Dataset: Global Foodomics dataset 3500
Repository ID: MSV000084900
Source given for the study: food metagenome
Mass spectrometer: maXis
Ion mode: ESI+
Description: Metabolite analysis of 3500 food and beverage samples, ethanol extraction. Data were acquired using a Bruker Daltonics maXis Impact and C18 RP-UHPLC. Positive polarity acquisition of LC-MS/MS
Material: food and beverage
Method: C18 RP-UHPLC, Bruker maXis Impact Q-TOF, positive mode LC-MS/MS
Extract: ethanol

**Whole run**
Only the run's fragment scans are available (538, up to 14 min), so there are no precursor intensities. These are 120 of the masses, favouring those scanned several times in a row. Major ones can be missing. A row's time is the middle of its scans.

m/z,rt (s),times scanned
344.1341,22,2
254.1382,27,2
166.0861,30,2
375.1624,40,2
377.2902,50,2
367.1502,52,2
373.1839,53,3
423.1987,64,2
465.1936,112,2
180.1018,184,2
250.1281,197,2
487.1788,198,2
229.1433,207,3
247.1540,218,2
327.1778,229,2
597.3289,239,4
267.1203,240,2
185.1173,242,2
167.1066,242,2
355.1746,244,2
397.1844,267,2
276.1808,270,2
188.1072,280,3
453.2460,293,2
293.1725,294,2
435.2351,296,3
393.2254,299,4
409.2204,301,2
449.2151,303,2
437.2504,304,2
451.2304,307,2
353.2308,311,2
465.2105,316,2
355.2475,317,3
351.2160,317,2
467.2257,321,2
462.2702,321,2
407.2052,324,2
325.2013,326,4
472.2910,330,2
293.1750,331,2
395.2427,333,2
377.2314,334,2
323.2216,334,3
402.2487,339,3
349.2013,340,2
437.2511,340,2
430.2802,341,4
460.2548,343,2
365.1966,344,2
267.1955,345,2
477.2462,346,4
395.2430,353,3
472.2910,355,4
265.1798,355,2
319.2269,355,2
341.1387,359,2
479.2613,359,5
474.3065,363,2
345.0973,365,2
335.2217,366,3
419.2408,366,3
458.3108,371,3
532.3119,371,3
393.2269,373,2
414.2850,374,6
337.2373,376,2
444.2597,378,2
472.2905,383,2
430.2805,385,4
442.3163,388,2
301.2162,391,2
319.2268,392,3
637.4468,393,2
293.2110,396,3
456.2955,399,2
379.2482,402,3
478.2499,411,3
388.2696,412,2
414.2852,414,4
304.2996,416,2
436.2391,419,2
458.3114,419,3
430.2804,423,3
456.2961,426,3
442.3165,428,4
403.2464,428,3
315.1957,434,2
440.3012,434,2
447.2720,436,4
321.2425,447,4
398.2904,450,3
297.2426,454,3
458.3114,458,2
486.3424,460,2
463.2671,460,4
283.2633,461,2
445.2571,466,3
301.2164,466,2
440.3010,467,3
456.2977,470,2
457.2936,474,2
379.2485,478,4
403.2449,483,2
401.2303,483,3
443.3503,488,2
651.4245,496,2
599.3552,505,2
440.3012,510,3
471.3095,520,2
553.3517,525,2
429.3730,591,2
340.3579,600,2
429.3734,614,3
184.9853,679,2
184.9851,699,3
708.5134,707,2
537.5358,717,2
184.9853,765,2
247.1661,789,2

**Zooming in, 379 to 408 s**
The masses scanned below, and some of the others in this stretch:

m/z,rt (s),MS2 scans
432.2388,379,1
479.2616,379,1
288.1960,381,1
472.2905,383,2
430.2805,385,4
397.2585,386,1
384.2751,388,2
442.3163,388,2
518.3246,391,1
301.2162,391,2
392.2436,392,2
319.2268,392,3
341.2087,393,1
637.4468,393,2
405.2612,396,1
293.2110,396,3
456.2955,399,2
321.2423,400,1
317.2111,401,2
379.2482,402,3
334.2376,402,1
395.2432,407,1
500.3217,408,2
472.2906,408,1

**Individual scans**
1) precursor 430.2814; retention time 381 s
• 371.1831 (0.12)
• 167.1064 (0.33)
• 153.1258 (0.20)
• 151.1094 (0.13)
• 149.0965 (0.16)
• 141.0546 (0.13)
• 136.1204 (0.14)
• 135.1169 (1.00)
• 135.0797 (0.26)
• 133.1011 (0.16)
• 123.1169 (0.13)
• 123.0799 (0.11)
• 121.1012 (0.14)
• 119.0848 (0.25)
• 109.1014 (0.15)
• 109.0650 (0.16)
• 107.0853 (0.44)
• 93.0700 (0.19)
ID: C22H40NO7+; most likely C22H36O7 as [M+NH4]+. No structure assigned.
Peak assignments: 93.0700 C7H9+; 107.0853 C8H11+; 109.0650 C7H9O+; 109.1014 C8H13+; 119.0848 C9H11+; 135.0797 C9H11O+; 141.0546 C7H9O3+; 167.1064 C10H15O2+

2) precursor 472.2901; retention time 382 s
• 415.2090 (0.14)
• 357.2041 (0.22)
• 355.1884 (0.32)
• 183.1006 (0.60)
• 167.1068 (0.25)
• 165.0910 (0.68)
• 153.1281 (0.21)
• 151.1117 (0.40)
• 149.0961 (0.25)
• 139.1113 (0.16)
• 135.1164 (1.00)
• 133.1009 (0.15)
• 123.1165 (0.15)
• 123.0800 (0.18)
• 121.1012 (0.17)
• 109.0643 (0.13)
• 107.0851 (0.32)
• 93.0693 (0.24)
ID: C24H42NO8+; most likely C24H38O8 as [M+NH4]+. No structure assigned. Likely class: Prenol lipids.
Peak assignments: 93.0693 C7H9+; 107.0851 C8H11+; 109.0643 C7H9O+; 139.1113 C9H15O+; 165.0910 C10H13O2+; 167.1068 C10H15O2+; 183.1006 C10H15O3+; 355.1884 C22H27O4+; 357.2041 C22H29O4+

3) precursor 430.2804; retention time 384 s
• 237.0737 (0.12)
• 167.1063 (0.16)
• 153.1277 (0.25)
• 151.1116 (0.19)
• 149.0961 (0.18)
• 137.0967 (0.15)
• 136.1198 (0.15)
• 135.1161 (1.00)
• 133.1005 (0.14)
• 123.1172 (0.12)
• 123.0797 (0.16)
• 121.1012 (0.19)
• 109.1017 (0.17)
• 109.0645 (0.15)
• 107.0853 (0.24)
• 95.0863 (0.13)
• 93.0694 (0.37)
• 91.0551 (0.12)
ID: C22H40NO7+; most likely C22H36O7 as [M+NH4]+. No structure assigned.
Peak assignments: 93.0694 C7H9+; 95.0863 C7H11+; 107.0853 C8H11+; 109.0645 C7H9O+; 109.1017 C8H13+; 137.0967 C9H13O+; 167.1063 C10H15O2+

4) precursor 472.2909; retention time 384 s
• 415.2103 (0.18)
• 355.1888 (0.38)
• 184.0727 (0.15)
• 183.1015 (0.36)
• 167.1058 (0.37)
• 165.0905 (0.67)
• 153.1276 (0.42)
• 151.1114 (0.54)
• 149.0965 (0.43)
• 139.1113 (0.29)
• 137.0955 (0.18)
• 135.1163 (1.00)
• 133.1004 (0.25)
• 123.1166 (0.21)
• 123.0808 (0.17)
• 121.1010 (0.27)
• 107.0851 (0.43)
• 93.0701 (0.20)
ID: C24H42NO8+; most likely C24H38O8 as [M+NH4]+. No structure assigned.
Peak assignments: 93.0701 C7H9+; 107.0851 C8H11+; 137.0955 C9H13O+; 139.1113 C9H15O+; 165.0905 C10H13O2+; 167.1058 C10H15O2+; 183.1015 C10H15O3+; 355.1888 C22H27O4+

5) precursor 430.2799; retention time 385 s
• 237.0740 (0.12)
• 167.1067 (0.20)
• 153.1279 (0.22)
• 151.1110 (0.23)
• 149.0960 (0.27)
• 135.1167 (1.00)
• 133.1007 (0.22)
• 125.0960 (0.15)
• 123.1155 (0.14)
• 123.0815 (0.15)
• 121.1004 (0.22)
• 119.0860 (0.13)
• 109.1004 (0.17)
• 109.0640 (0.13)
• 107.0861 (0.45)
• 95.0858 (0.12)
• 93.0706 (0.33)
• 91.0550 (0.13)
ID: C22H40NO7+; most likely C22H36O7 as [M+NH4]+. No structure assigned.
Peak assignments: 91.0550 C7H7+; 93.0706 C7H9+; 95.0858 C7H11+; 107.0861 C8H11+; 109.0640 C7H9O+; 109.1004 C8H13+; 119.0860 C9H11+; 125.0960 C8H13O+; 167.1067 C10H15O2+

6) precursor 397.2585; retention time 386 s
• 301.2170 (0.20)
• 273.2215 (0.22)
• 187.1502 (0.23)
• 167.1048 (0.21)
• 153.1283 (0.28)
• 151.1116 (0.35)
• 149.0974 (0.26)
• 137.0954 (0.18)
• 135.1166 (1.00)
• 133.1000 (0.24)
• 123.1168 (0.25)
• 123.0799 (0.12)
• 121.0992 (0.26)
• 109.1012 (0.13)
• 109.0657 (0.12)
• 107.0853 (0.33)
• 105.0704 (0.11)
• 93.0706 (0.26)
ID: The ion is C22H37O6+.
Peak assignments: 93.0706 C7H9+; 105.0704 C8H9+; 107.0853 C8H11+; 109.1012 C8H13+; 137.0954 C9H13O+; 273.2215 C19H29O+; 301.2170 C20H29O2+

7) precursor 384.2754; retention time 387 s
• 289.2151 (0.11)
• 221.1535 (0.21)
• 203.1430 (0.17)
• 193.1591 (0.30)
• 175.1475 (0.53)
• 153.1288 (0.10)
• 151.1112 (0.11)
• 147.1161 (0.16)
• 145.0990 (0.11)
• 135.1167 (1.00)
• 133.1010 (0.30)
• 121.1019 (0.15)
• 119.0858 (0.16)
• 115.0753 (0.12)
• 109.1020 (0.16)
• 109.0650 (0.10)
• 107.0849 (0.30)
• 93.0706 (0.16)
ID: C21H38NO5+; most likely C21H34O5 as [M+NH4]+. No structure assigned.
Peak assignments: 93.0706 C7H9+; 107.0849 C8H11+; 109.0650 C7H9O+; 109.1020 C8H13+; 115.0753 C6H11O2+; 119.0858 C9H11+; 147.1161 C11H15+; 175.1475 C13H19+; 193.1591 C13H21O+; 203.1430 C14H19O+; 221.1535 C14H21O2+; 289.2151 C19H29O2+

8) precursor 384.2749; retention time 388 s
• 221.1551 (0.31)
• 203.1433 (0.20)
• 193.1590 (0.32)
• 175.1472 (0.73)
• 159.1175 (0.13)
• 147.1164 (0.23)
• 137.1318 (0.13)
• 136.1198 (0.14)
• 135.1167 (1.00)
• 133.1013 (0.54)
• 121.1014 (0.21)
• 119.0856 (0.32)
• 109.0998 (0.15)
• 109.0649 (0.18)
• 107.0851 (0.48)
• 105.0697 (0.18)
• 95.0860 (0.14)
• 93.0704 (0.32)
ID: C21H38NO5+; most likely C21H34O5 as [M+NH4]+. No structure assigned.
Peak assignments: 93.0704 C7H9+; 95.0860 C7H11+; 105.0697 C8H9+; 107.0851 C8H11+; 109.0649 C7H9O+; 119.0856 C9H11+; 137.1318 C10H17+; 147.1164 C11H15+; 159.1175 C12H15+; 175.1472 C13H19+; 193.1590 C13H21O+; 203.1433 C14H19O+

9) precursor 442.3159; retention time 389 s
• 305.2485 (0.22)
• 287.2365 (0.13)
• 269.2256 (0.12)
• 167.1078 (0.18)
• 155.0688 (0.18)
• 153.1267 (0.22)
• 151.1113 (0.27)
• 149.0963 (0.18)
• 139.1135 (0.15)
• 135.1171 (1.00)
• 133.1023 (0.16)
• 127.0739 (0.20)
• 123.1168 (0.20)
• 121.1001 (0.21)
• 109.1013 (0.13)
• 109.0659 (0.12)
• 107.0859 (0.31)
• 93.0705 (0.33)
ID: C24H44NO6+; most likely C24H40O6 as [M+NH4]+. No structure assigned.
Peak assignments: 93.0705 C7H9+; 107.0859 C8H11+; 109.1013 C8H13+; 305.2485 C20H33O2+

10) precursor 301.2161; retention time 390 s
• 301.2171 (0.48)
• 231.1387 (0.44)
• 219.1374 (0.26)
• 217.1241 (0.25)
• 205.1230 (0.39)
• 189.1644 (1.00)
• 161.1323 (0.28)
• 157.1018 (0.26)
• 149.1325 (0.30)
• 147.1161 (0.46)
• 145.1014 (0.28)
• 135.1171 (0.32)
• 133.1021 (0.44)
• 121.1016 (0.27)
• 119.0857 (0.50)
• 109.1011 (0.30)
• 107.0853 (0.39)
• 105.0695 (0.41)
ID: The ion is C20H29O2+.
Peak assignments: 105.0695 C8H9+; 107.0853 C8H11+; 109.1011 C8H13+; 119.0857 C9H11+; 145.1014 C11H13+; 147.1161 C11H15+; 149.1325 C11H17+; 157.1018 C12H13+; 161.1323 C12H17+; 189.1644 C14H21+; 205.1230 C13H17O2+; 219.1374 C14H19O2+; 231.1387 C15H19O2+; 301.2171 C20H29O2+ precursor

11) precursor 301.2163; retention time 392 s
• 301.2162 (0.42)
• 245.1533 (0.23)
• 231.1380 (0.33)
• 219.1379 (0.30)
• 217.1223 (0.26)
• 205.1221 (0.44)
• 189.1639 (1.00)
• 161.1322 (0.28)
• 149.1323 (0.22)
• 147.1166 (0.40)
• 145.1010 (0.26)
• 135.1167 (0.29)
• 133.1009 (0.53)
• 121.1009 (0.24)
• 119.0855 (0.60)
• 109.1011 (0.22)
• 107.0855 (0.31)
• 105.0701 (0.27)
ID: The ion is C20H29O2+.
Peak assignments: 105.0701 C8H9+; 107.0855 C8H11+; 109.1011 C8H13+; 119.0855 C9H11+; 145.1010 C11H13+; 147.1166 C11H15+; 149.1323 C11H17+; 161.1322 C12H17+; 189.1639 C14H21+; 205.1221 C13H17O2+; 217.1223 C14H17O2+; 219.1379 C14H19O2+; 231.1380 C15H19O2+; 245.1533 C16H21O2+; 301.2162 C20H29O2+ precursor

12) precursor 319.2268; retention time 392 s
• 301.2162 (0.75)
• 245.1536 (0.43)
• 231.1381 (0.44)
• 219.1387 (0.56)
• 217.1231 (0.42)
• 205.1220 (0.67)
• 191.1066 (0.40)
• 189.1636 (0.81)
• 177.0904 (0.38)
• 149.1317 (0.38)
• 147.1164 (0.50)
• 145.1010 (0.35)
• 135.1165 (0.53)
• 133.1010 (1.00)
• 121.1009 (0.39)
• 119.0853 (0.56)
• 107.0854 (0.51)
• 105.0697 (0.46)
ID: The ion is C20H31O3+.
Peak assignments: 105.0697 C8H9+; 107.0854 C8H11+; 119.0853 C9H11+; 145.1010 C11H13+; 147.1164 C11H15+; 149.1317 C11H17+; 177.0904 C11H13O2+; 189.1636 C14H21+; 191.1066 C12H15O2+; 205.1220 C13H17O2+; 217.1231 C14H17O2+; 219.1387 C14H19O2+; 231.1381 C15H19O2+; 245.1536 C16H21O2+; 301.2162 C20H29O2+

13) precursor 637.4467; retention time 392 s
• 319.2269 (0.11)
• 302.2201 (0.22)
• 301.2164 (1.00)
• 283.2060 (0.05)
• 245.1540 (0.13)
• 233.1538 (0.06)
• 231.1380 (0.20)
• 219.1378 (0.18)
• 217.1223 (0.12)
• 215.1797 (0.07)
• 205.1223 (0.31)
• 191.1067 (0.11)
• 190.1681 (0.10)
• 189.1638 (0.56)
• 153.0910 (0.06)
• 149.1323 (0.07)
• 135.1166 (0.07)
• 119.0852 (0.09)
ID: The ion is C40H61O6+.
Peak assignments: 119.0852 C9H11+; 149.1323 C11H17+; 153.0910 C9H13O2+; 189.1638 C14H21+; 191.1067 C12H15O2+; 205.1223 C13H17O2+; 215.1797 C16H23+; 217.1223 C14H17O2+; 219.1378 C14H19O2+; 231.1380 C15H19O2+; 233.1538 C15H21O2+; 245.1540 C16H21O2+; 283.2060 C20H27O+; 301.2164 C20H29O2+; 319.2269 C20H31O3+

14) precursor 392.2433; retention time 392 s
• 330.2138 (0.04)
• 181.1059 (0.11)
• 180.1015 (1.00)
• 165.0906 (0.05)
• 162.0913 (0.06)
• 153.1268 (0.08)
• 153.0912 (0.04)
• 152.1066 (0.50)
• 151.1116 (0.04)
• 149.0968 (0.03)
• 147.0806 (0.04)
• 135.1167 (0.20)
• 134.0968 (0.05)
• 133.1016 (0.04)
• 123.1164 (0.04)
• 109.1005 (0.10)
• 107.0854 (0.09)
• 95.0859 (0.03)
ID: Ion formula probably C22H34NO5+. This scan alone may not settle the call.
Peak assignments: 107.0854 C8H11+; 109.1005 C8H13+; 147.0806 C10H11O+; 152.1066 C9H14NO+; 162.0913 C10H12NO+; 165.0906 C10H13O2+; 180.1015 C10H14NO2+

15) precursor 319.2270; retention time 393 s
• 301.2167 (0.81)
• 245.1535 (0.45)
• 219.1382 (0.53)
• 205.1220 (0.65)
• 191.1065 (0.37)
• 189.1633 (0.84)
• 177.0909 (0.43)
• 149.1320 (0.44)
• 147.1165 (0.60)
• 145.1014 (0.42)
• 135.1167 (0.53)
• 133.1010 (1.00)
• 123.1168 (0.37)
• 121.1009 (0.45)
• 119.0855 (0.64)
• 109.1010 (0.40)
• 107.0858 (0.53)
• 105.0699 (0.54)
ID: The ion is C20H31O3+.
Peak assignments: 105.0699 C8H9+; 107.0858 C8H11+; 109.1010 C8H13+; 119.0855 C9H11+; 145.1014 C11H13+; 147.1165 C11H15+; 149.1320 C11H17+; 177.0909 C11H13O2+; 189.1633 C14H21+; 191.1065 C12H15O2+; 205.1220 C13H17O2+; 219.1382 C14H19O2+; 245.1535 C16H21O2+; 301.2167 C20H29O2+
Possible structures for C20H30O3 [M+H]+ (probability): hedychilactone A, C=C1C(O)CC2C(C)(C)CCCC2(C)C1CC=C1CCOC1=O (6%); C=C1CC(O)C2C(C)(C)CCCC2(C)C1CC=C1CCOC1=O (4%); C=C1CCC2C(C)(C)C(O)CCC2(C)C1CC=C1CCOC1=O (3%); something else (87%)

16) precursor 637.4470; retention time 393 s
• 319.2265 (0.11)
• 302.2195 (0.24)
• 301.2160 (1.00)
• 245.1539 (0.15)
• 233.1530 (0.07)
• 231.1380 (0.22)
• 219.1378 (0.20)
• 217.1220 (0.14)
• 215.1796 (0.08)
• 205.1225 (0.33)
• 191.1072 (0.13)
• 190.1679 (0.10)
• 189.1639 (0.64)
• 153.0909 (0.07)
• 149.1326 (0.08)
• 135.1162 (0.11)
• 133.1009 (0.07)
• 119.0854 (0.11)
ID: The ion is C40H61O6+.
Peak assignments: 119.0854 C9H11+; 149.1326 C11H17+; 153.0909 C9H13O2+; 189.1639 C14H21+; 191.1072 C12H15O2+; 205.1225 C13H17O2+; 215.1796 C16H23+; 217.1220 C14H17O2+; 219.1378 C14H19O2+; 231.1380 C15H19O2+; 233.1530 C15H21O2+; 245.1539 C16H21O2+; 301.2160 C20H29O2+; 319.2265 C20H31O3+

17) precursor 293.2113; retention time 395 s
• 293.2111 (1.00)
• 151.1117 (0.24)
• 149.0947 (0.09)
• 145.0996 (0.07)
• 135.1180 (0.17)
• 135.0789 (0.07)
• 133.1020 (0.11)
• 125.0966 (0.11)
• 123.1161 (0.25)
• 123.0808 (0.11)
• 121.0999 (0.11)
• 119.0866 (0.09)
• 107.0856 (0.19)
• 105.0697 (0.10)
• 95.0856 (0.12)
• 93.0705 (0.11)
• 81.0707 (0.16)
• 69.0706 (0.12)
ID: The ion is C18H29O3+.
Peak assignments: 69.0706 C5H9+; 81.0707 C6H9+; 93.0705 C7H9+; 95.0856 C7H11+; 105.0697 C8H9+; 107.0856 C8H11+; 125.0966 C8H13O+; 293.2111 C18H29O3+ precursor

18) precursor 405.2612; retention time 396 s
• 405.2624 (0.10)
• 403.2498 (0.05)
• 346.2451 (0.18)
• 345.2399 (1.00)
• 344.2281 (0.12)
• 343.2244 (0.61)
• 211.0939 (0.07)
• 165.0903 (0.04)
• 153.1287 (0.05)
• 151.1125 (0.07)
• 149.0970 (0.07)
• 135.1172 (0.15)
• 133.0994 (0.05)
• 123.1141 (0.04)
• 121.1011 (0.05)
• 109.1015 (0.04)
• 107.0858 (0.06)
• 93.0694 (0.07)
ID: C22H38NaO5+; most likely C22H38O5 as [M+Na]+. No structure assigned. Likely class: Prenol lipids.
Peak assignments: 93.0694 C7H9+; 107.0858 C8H11+; 109.1015 C8H13+; 165.0903 C10H13O2+; 211.0939 C9H16NaO4+; 345.2399 C20H34NaO3+; 405.2624 C22H38NaO5+ precursor

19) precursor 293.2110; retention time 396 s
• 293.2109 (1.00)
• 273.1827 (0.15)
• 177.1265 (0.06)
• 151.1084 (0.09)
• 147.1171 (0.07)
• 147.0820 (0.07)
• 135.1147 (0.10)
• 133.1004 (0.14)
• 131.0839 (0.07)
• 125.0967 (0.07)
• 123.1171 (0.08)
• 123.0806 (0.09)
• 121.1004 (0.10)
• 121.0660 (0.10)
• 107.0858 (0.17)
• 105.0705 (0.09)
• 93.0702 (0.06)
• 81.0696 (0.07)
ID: The ion is C18H29O3+.
Peak assignments: 81.0696 C6H9+; 93.0702 C7H9+; 105.0705 C8H9+; 107.0858 C8H11+; 125.0967 C8H13O+; 147.1171 C11H15+; 177.1265 C12H17O+; 293.2109 C18H29O3+ precursor

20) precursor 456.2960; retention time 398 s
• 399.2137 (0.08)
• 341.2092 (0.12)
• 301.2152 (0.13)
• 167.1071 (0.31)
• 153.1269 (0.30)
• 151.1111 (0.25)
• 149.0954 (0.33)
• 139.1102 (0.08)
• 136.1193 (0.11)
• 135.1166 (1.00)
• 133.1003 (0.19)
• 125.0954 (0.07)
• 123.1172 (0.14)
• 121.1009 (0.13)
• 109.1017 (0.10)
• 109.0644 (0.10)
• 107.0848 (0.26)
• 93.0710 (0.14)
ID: C24H42NO7+; most likely C24H38O7 as [M+NH4]+. No structure assigned.
Peak assignments: 107.0848 C8H11+; 109.0644 C7H9O+; 109.1017 C8H13+; 125.0954 C8H13O+; 167.1071 C10H15O2+; 341.2092 C22H29O3+

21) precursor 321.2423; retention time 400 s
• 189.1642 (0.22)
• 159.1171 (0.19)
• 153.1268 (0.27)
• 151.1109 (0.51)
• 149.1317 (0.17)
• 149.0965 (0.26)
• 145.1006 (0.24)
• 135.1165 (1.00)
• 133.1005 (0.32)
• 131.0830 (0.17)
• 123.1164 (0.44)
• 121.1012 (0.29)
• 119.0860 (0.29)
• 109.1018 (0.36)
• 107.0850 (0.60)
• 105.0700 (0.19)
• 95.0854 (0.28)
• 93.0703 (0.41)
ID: C20H33O3+; most likely C20H32O3 as [M+H]+. No structure assigned.
Peak assignments: 93.0703 C7H9+; 95.0854 C7H11+; 105.0700 C8H9+; 107.0850 C8H11+; 109.1018 C8H13+; 119.0860 C9H11+; 145.1006 C11H13+; 149.1317 C11H17+; 159.1171 C12H15+; 189.1642 C14H21+

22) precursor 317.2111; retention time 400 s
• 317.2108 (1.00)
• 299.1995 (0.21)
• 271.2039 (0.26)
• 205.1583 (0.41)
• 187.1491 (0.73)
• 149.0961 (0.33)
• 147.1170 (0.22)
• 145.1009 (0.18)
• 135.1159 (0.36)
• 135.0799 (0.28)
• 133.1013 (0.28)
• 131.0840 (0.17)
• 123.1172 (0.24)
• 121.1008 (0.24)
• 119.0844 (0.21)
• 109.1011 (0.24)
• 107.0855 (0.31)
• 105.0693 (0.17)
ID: The ion is C20H29O3+.
Peak assignments: 105.0693 C8H9+; 107.0855 C8H11+; 109.1011 C8H13+; 135.0799 C9H11O+; 145.1009 C11H13+; 147.1170 C11H15+; 205.1583 C14H21O+; 271.2039 C19H27O+; 299.1995 C20H27O2+; 317.2108 C20H29O3+ precursor

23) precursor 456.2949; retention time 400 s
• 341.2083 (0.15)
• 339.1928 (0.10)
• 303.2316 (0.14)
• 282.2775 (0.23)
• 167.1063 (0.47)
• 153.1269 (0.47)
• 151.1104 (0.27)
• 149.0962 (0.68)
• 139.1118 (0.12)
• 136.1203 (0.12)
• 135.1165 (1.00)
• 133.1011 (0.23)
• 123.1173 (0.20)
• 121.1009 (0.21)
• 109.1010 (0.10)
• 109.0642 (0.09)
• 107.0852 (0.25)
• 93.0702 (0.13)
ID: The ion is C24H42NO7+.
Peak assignments: 93.0702 C7H9+; 107.0852 C8H11+; 109.0642 C7H9O+; 109.1010 C8H13+; 139.1118 C9H15O+; 167.1063 C10H15O2+; 282.2775 C18H36NO+; 303.2316 C20H31O2+

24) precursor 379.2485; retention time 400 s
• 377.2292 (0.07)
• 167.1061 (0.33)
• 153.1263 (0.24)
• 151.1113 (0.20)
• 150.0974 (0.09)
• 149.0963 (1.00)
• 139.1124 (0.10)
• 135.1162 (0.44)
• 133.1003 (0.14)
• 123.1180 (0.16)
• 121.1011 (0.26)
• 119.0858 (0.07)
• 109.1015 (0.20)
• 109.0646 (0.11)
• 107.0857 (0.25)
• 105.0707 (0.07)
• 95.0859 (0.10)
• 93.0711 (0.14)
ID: The ion is C22H35O5+.
Peak assignments: 95.0859 C7H11+; 105.0707 C8H9+; 107.0857 C8H11+; 109.0646 C7H9O+; 109.1015 C8H13+; 119.0858 C9H11+; 139.1124 C9H15O+; 167.1061 C10H15O2+

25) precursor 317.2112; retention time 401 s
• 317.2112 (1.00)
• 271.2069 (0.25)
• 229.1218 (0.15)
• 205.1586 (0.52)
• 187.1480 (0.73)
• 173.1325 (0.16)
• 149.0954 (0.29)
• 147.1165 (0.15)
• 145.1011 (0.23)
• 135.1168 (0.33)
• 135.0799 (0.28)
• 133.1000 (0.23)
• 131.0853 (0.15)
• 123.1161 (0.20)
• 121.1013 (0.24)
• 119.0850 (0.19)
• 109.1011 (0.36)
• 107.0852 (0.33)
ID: The ion is C20H29O3+.
Peak assignments: 107.0852 C8H11+; 109.1011 C8H13+; 119.0850 C9H11+; 131.0853 C10H11+; 135.0799 C9H11O+; 145.1011 C11H13+; 147.1165 C11H15+; 173.1325 C13H17+; 187.1480 C14H19+; 205.1586 C14H21O+; 229.1218 C15H17O2+; 271.2069 C19H27O+; 317.2112 C20H29O3+ precursor

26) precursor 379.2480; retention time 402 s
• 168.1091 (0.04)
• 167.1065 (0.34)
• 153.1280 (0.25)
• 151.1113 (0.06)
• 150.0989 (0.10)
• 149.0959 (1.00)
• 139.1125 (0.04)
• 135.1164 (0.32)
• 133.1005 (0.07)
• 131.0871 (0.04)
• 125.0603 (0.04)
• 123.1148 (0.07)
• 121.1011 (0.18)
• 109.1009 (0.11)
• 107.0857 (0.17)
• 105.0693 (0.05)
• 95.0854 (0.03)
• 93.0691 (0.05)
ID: The ion is C22H35O5+.
Peak assignments: 93.0691 C7H9+; 105.0693 C8H9+; 107.0857 C8H11+; 109.1009 C8H13+; 139.1125 C9H15O+; 167.1065 C10H15O2+

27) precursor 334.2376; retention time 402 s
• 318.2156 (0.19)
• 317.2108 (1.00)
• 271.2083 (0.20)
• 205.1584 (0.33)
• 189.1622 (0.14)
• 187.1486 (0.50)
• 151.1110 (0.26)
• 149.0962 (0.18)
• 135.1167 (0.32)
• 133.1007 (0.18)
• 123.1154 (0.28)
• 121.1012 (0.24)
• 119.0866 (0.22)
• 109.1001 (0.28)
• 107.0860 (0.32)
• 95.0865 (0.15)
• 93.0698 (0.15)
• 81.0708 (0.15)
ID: C20H32NO3+; most likely C20H28O3 as [M+NH4]+. No structure assigned.
Peak assignments: 93.0698 C7H9+; 107.0860 C8H11+; 109.1001 C8H13+; 187.1486 C14H19+; 205.1584 C14H21O+; 317.2108 C20H29O3+

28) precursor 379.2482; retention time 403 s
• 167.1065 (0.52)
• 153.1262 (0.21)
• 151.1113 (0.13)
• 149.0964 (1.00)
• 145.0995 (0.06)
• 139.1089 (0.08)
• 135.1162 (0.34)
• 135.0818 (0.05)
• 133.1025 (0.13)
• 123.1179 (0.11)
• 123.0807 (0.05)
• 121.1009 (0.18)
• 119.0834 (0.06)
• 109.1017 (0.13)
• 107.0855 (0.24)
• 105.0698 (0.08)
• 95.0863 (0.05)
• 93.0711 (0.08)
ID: The ion is C22H35O5+.
Peak assignments: 95.0863 C7H11+; 105.0698 C8H9+; 107.0855 C8H11+; 109.1017 C8H13+; 167.1065 C10H15O2+

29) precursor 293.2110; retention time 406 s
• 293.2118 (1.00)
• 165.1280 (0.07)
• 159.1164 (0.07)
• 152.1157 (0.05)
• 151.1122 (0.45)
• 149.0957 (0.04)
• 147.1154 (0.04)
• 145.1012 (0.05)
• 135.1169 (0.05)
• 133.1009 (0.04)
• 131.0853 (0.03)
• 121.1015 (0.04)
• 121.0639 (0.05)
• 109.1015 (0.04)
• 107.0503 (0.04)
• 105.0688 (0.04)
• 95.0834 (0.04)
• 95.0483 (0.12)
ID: The ion is C18H29O3+.
Peak assignments: 95.0483 C6H7O+; 105.0688 C8H9+; 109.1015 C8H13+; 121.0639 C8H9O+; 131.0853 C10H11+; 145.1012 C11H13+; 159.1164 C12H15+; 165.1280 C11H17O+; 293.2118 C18H29O3+ precursor

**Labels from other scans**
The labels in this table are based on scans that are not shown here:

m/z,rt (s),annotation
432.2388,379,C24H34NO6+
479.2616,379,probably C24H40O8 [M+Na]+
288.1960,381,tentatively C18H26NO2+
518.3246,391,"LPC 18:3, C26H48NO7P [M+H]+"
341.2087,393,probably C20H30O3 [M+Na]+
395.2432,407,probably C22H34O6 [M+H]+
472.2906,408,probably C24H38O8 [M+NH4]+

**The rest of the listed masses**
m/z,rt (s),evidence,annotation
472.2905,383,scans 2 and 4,probably C24H38O8 [M+NH4]+
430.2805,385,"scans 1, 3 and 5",probably C22H36O7 [M+NH4]+
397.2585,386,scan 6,C22H37O6+
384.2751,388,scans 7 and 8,probably C21H34O5 [M+NH4]+
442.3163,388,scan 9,probably C24H40O6 [M+NH4]+
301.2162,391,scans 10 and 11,C20H29O2+
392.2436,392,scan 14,tentatively C22H34NO5+
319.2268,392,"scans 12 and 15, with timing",probably [M+H]+ of the molecule that gives 341.2087 (C20H30O3)
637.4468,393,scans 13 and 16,C40H61O6+
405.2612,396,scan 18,probably C22H38O5 [M+Na]+
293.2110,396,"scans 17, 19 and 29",C18H29O3+
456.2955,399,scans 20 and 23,probably C24H38O7 [M+NH4]+
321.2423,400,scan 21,probably C20H32O3 [M+H]+
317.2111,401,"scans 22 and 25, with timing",probably [M+H]+ of the molecule that gives 334.2376 (C20H28O3)
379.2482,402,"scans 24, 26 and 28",C22H35O5+
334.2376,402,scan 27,probably C20H28O3 [M+NH4]+
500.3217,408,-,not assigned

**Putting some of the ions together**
- At 393 s, 2 masses probably come from one molecule, C20H30O3: 341.2087 [M+Na]+ and 319.2268 [M+H]+.
- At 402 s, 2 masses probably come from one molecule, C20H28O3: 334.2376 [M+NH4]+ and 317.2111 [M+H]+.